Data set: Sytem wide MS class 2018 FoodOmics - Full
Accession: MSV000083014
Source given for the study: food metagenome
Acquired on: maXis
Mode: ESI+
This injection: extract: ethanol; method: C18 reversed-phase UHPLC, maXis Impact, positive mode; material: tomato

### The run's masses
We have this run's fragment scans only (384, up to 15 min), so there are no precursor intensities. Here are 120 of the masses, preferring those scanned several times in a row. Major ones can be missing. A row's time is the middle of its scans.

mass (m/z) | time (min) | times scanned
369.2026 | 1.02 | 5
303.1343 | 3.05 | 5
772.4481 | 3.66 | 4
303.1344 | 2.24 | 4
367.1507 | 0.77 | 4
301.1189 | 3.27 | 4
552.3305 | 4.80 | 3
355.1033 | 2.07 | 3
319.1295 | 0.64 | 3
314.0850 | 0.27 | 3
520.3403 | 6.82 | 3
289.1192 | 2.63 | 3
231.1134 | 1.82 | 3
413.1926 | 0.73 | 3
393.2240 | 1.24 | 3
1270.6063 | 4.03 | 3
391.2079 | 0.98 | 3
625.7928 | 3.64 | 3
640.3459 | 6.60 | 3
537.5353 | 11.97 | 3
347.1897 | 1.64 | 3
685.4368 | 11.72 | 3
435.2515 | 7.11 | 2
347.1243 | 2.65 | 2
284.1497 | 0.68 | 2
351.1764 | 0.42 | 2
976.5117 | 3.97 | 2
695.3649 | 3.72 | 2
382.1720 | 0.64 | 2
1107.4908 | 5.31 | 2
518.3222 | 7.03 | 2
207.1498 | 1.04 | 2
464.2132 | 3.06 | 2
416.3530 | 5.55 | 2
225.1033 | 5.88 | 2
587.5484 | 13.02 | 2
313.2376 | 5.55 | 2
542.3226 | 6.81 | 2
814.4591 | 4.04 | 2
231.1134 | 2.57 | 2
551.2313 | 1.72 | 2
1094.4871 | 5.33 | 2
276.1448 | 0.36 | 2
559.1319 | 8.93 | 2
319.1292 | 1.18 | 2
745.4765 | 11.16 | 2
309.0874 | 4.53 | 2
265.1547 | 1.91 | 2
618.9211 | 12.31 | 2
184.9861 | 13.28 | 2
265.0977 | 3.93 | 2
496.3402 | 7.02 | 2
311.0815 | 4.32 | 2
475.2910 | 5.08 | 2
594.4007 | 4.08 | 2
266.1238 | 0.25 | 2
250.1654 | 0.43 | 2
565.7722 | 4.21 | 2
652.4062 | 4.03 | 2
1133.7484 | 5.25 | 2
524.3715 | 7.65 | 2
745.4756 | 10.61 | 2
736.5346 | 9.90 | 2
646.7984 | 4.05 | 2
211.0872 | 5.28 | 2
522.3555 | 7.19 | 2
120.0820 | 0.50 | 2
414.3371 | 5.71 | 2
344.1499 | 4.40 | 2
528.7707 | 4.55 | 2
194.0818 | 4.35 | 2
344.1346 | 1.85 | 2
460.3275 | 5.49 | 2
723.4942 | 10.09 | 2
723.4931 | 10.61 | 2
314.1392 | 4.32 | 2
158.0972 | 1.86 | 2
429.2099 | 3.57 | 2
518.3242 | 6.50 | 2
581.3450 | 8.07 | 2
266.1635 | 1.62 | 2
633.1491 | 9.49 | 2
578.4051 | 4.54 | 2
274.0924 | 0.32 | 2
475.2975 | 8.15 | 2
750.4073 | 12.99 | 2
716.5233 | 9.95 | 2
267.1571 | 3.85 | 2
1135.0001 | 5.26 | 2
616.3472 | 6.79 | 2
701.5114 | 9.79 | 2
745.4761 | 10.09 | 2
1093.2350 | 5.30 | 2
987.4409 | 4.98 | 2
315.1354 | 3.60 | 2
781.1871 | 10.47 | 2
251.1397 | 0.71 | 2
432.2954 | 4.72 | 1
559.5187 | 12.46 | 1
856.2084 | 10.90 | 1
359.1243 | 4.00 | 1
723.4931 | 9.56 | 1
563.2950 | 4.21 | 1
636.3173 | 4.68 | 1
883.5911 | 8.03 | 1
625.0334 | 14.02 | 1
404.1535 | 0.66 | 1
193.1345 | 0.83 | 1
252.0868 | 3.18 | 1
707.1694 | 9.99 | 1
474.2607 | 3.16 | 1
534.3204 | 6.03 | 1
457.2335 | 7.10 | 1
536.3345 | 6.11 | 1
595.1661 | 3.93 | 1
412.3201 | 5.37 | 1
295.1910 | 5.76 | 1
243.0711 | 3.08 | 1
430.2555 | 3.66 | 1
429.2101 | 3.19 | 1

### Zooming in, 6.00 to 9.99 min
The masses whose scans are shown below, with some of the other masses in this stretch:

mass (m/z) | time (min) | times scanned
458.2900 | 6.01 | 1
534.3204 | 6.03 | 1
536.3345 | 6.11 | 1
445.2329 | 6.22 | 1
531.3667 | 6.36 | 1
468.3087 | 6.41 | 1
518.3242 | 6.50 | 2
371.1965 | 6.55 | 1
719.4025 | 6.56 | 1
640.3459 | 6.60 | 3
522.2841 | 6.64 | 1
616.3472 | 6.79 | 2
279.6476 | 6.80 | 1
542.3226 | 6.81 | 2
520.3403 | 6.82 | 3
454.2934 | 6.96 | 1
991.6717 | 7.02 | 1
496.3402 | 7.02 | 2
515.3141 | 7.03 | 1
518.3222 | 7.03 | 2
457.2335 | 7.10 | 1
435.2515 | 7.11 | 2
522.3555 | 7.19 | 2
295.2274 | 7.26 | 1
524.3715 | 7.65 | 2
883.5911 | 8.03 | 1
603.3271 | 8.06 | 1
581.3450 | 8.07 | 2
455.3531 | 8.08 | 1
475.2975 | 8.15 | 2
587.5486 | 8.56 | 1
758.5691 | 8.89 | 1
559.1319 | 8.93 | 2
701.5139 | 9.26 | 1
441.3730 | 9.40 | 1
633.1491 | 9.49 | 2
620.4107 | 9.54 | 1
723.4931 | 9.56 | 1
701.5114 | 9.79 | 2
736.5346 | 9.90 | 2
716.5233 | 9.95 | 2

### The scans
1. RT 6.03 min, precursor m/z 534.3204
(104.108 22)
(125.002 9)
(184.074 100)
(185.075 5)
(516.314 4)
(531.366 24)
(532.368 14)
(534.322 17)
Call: A weak lead: PC 18:2, C26H48NO8P, [M+H]+. This scan alone may not settle the call.
Peaks:
- m/z 534.322 C26H49NO8P+ precursor
- m/z 184.074 C5H15NO4P+
- m/z 104.108 C5H14NO+

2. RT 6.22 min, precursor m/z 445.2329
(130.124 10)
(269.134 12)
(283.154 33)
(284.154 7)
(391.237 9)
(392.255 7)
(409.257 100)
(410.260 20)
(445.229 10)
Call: Precursor loses HCl to 409.257. Low-mass fragments fit 130.124 C7H16NO+. No formula scored well. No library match.

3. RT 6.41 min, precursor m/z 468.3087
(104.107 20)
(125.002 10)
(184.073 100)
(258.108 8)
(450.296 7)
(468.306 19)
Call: Lipid: LPC 14:0 (C22H46NO7P, [M+H]+). Branching and the place of the chain on the backbone are not determined.
Peaks:
- m/z 468.306 C22H47NO7P+ precursor
- m/z 184.073 C5H15NO4P+
- m/z 104.107 C5H14NO+

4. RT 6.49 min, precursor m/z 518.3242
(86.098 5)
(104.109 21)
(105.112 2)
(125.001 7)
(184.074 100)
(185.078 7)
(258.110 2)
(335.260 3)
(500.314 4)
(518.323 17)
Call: [M+H]+ of LPC 18:3, C26H48NO7P (rule-based lipid annotation). The chain is known only by its carbons and double bonds.
Peaks:
- m/z 518.323 C26H49NO7P+ precursor
- m/z 184.074 C5H15NO4P+
- m/z 125.001 C2H6O4P+

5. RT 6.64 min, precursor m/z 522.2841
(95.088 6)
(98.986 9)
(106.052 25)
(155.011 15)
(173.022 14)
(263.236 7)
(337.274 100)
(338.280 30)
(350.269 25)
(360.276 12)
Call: The ion is C24H45NO9P+.

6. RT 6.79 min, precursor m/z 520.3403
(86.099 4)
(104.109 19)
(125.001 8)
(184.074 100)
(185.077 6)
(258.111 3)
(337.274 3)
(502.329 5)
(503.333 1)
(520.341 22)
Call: Fragments are those of a lysophosphatidylcholine. Mass fits LPC 18:2, C26H50NO7P, as [M+H]+.
Peaks:
- m/z 520.341 C26H51NO7P+ precursor
- m/z 184.074 C5H15NO4P+
- m/z 125.001 C2H6O4P+
- m/z 104.109 C5H14NO+

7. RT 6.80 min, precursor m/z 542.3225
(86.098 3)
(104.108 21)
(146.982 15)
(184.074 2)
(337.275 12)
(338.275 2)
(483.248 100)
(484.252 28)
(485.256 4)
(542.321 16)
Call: Appears at about the same time as scan 6, and the two masses fit one molecule, C26H50NO7P, as [M+H]+ there and [M+Na]+ here. The ion is then C26H50NNaO7P+.

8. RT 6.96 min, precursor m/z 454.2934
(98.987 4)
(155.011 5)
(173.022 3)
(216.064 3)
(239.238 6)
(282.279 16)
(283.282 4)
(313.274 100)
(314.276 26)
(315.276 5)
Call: lysophosphatidylethanolamine; LPE 16:0; C21H44NO7P; [M+H]+. The spectrum gives chain length, not branching or attachment site.
Peaks:
- m/z 313.274 C19H37O3+ (C2H8NO4P lost)
- m/z 239.238 C16H31O+
- m/z 155.011 C3H8O5P+

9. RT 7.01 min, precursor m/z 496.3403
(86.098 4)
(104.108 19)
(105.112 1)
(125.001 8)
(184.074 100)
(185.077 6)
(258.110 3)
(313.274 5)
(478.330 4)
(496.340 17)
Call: Lipid: LPC 16:0 (C24H50NO7P, [M+H]+).
Peaks:
- m/z 496.340 C24H51NO7P+ precursor
- m/z 478.330 C24H49NO6P+ (H2O lost)
- m/z 313.274 C19H37O3+ (C5H14NO4P lost)
- m/z 184.074 C5H15NO4P+
- m/z 125.001 C2H6O4P+
- m/z 104.108 C5H14NO+

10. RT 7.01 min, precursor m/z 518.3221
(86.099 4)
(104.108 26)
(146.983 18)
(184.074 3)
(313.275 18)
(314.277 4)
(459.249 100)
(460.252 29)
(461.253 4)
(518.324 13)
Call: Appears at about the same time as scan 9, and the two masses fit one molecule, C24H50NO7P, as [M+H]+ there and [M+Na]+ here. [M+Na]+ of C24H50NO7P. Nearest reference: LPC 16:0; the fit is partial. The spectrum gives chain length, not branching or attachment site.
Peaks:
- m/z 518.324 C24H50NNaO7P+ precursor
- m/z 459.249 C21H41NaO7P+ (C3H9N lost)
- m/z 313.275 C19H37O3+
- m/z 146.983 C2H5NaO4P+
- m/z 104.108 C5H14NO+

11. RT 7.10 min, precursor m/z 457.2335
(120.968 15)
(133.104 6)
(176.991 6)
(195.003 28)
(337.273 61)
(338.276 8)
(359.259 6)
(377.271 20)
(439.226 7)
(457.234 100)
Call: A weak lead: LPA 18:2, C21H39O7P, [M+Na]+.

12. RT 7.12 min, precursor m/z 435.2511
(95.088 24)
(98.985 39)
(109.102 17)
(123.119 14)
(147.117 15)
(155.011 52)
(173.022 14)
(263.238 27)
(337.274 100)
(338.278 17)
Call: Comes out with scan 11, and the two masses fit one molecule, C21H39O7P, as [M+Na]+ there and [M+H]+ here. A weak lead: LPA 18:2, C21H39O7P, [M+H]+.
Peaks:
- m/z 337.274 C21H37O3+ (H3PO4 lost)
- m/z 263.238 C18H31O+ (C3H9O6P lost)
- m/z 173.022 C3H10O6P+
- m/z 155.011 C3H8O5P+
- m/z 109.102 C8H13+
- m/z 98.985 H4O4P+

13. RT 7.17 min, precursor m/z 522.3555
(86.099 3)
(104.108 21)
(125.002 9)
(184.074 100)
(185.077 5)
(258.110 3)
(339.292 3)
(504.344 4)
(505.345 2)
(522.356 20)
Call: Lipid: LPC 18:1 (C26H52NO7P, [M+H]+).
Peaks:
- m/z 522.356 C26H53NO7P+ precursor
- m/z 184.074 C5H15NO4P+
- m/z 125.002 C2H6O4P+
- m/z 104.108 C5H14NO+

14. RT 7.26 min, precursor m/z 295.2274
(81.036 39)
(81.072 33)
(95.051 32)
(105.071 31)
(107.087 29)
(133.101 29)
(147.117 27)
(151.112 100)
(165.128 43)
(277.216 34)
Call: Low-mass fragments fit 165.128 C11H17O+, 147.117 C11H15+, 107.087 C8H11+. No formula scored well. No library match.

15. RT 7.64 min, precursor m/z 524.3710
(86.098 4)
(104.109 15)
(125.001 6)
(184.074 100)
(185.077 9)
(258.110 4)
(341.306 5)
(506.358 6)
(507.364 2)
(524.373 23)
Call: LPC 18:0, C26H54NO7P, [M+H]+; lysophosphatidylcholine by its class-specific fragments.
Peaks:
- m/z 524.373 C26H55NO7P+ precursor
- m/z 341.306 C21H41O3+ (C5H14NO4P lost)
- m/z 184.074 C5H15NO4P+
- m/z 125.001 C2H6O4P+

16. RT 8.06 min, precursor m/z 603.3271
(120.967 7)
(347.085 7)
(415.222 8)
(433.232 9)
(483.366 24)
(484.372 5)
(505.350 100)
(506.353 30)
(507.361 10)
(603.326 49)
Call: The ion is C28H53NaO10P+. This ion alone may not settle the call.

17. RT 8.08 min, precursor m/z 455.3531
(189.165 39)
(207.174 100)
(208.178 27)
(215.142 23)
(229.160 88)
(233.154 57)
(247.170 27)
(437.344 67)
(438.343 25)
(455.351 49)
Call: Best ion formula, uncertain: C30H47O3+.

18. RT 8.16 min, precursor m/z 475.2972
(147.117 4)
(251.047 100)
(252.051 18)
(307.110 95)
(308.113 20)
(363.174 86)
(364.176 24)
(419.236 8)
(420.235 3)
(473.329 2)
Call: Ion C28H44O4P+, likely [M+H]+ of C28H43O4P; structure open. Likely class: Organic phosphoric acids and derivatives.
Peaks:
- m/z 419.236 C24H36O4P+ (C4H8 lost)
- m/z 363.174 C20H28O4P+ (C8H16 lost)
- m/z 307.110 C16H20O4P+ (C12H24 lost)
- m/z 251.047 C12H12O4P+

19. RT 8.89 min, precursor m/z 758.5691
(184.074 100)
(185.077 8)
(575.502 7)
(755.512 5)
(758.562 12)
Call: Probably PC 34:2, C42H80NO8P, as [M+H]+.
Peaks:
- m/z 184.074 C5H15NO4P+

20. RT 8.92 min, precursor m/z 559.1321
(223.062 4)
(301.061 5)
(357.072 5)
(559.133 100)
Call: Reads as siloxane background ion. This scan alone may not settle the call.

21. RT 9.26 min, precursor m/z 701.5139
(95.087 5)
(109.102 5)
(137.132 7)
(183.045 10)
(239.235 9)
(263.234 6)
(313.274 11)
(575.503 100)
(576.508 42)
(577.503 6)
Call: Formula candidates: C38H73N2O7S+, score 0.57. If C38H73N2O7S+: fragments: 575.503 C32H67N2O6+, 313.274 C19H37O3+, 263.234 C13H31N2O3+, 109.102 C8H13+, 95.087 C7H11+. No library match.

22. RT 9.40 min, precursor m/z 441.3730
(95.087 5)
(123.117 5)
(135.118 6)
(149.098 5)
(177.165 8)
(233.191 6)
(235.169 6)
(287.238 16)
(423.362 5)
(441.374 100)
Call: [M+H]+ of C30H48O2; probably 11-oxo-alpha-amyrin, CC1CCC2(C)CCC3(C)C(=CC(=O)C4C5(C)CCC(O)C(C)(C)C5CCC43C)C2C1C or a near isomer.
Peaks:
- m/z 441.374 C30H49O2+ precursor
- m/z 287.238 C20H31O+ (C10H18O lost)
- m/z 233.191 C16H25O+
- m/z 177.165 C13H21+
- m/z 149.098 C10H13O+
- m/z 135.118 C10H15+
- m/z 123.117 C9H15+
- m/z 95.087 C7H11+
Ranked candidates for C30H48O2 [M+H]+:
- 11-oxo-alpha-amyrin, CC1CCC2(C)CCC3(C)C(=CC(=O)C4C5(C)CCC(O)C(C)(C)C5CCC43C)C2C1C 46%
- 11-oxo-beta-amyrin, CC1(C)CCC2(C)CCC3(C)C(=CC(=O)C4C5(C)CCC(O)C(C)(C)C5CCC43C)C2C1 30%
- other 24%

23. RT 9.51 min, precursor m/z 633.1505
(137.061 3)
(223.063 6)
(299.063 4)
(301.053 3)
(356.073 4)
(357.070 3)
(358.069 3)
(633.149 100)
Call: Reads as siloxane background ion. This scan alone may not settle the call.

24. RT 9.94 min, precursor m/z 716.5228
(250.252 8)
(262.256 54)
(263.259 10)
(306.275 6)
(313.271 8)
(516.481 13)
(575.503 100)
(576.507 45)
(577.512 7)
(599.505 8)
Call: Level 3: PE 34:2 | C39H74NO8P | [M+H]+. Sum composition; the individual chains are not resolved.
Peaks:
- m/z 516.481 C34H62NO2+
- m/z 262.256 C18H32N+

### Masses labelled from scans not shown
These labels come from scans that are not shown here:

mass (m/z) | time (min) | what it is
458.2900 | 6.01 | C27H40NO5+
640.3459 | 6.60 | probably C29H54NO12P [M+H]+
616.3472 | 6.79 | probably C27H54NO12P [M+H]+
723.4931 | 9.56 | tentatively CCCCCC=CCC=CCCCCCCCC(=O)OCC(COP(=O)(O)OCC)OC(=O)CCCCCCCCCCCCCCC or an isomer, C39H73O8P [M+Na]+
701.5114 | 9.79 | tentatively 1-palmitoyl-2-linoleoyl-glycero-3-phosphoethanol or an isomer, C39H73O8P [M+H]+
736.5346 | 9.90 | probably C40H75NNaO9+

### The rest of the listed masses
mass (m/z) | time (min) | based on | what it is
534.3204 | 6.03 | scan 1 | tentatively PC 18:2, C26H48NO8P [M+H]+
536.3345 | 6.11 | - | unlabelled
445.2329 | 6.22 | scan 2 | unlabelled
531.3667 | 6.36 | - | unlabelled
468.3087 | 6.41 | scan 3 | LPC 14:0, C22H46NO7P [M+H]+
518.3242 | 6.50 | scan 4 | LPC 18:3, C26H48NO7P [M+H]+
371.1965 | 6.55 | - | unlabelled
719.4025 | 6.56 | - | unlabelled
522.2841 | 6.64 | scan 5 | probably C24H45NO9P+
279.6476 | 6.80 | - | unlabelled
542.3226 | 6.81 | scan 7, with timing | probably [M+Na]+ of the molecule that gives 520.3403 (LPC 18:2)
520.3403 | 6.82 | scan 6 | LPC 18:2, C26H50NO7P [M+H]+
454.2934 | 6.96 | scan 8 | LPE 16:0, C21H44NO7P [M+H]+
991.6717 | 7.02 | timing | probably [2M+H]+ of the molecule that gives 496.3402 (LPC 16:0)
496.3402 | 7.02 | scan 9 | LPC 16:0, C24H50NO7P [M+H]+
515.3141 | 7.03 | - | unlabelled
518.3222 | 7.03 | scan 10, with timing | probably [M+Na]+ of the molecule that gives 496.3402 (LPC 16:0)
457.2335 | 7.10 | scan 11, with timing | probably [M+Na]+ of the molecule that gives 435.2515 (tentatively LPA 18:2)
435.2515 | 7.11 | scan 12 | tentatively LPA 18:2, C21H39O7P [M+H]+
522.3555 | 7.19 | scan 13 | LPC 18:1, C26H52NO7P [M+H]+
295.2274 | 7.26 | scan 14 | unlabelled
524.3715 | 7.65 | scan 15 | LPC 18:0, C26H54NO7P [M+H]+
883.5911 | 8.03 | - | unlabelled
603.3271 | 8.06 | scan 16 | probably C28H53NaO10P+
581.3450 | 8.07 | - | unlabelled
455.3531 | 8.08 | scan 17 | tentatively C30H47O3+
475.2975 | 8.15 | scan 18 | probably C28H43O4P [M+H]+
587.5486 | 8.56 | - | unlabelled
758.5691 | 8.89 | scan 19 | likely PC 34:2, C42H80NO8P [M+H]+
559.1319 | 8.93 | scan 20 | probably a siloxane background ion
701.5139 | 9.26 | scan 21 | unlabelled
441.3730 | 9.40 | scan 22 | likely 11-oxo-alpha-amyrin or an isomer, C30H48O2 [M+H]+
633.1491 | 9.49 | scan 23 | probably a siloxane background ion
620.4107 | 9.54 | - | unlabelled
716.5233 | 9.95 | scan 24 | PE 34:2, C39H74NO8P [M+H]+

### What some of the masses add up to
- At 6.82 min, 2 masses probably come from one molecule, LPC 18:2 (C26H50NO7P): 520.3403 [M+H]+ and 542.3226 [M+Na]+.
- At 7.02 min, 3 masses probably come from one molecule, LPC 16:0 (C24H50NO7P): 496.3402 [M+H]+, 518.3222 [M+Na]+ and 991.6717 [2M+H]+.
- At 7.11 min, 2 masses probably come from one molecule, tentatively LPA 18:2 (C21H39O7P): 435.2515 [M+H]+ and 457.2335 [M+Na]+.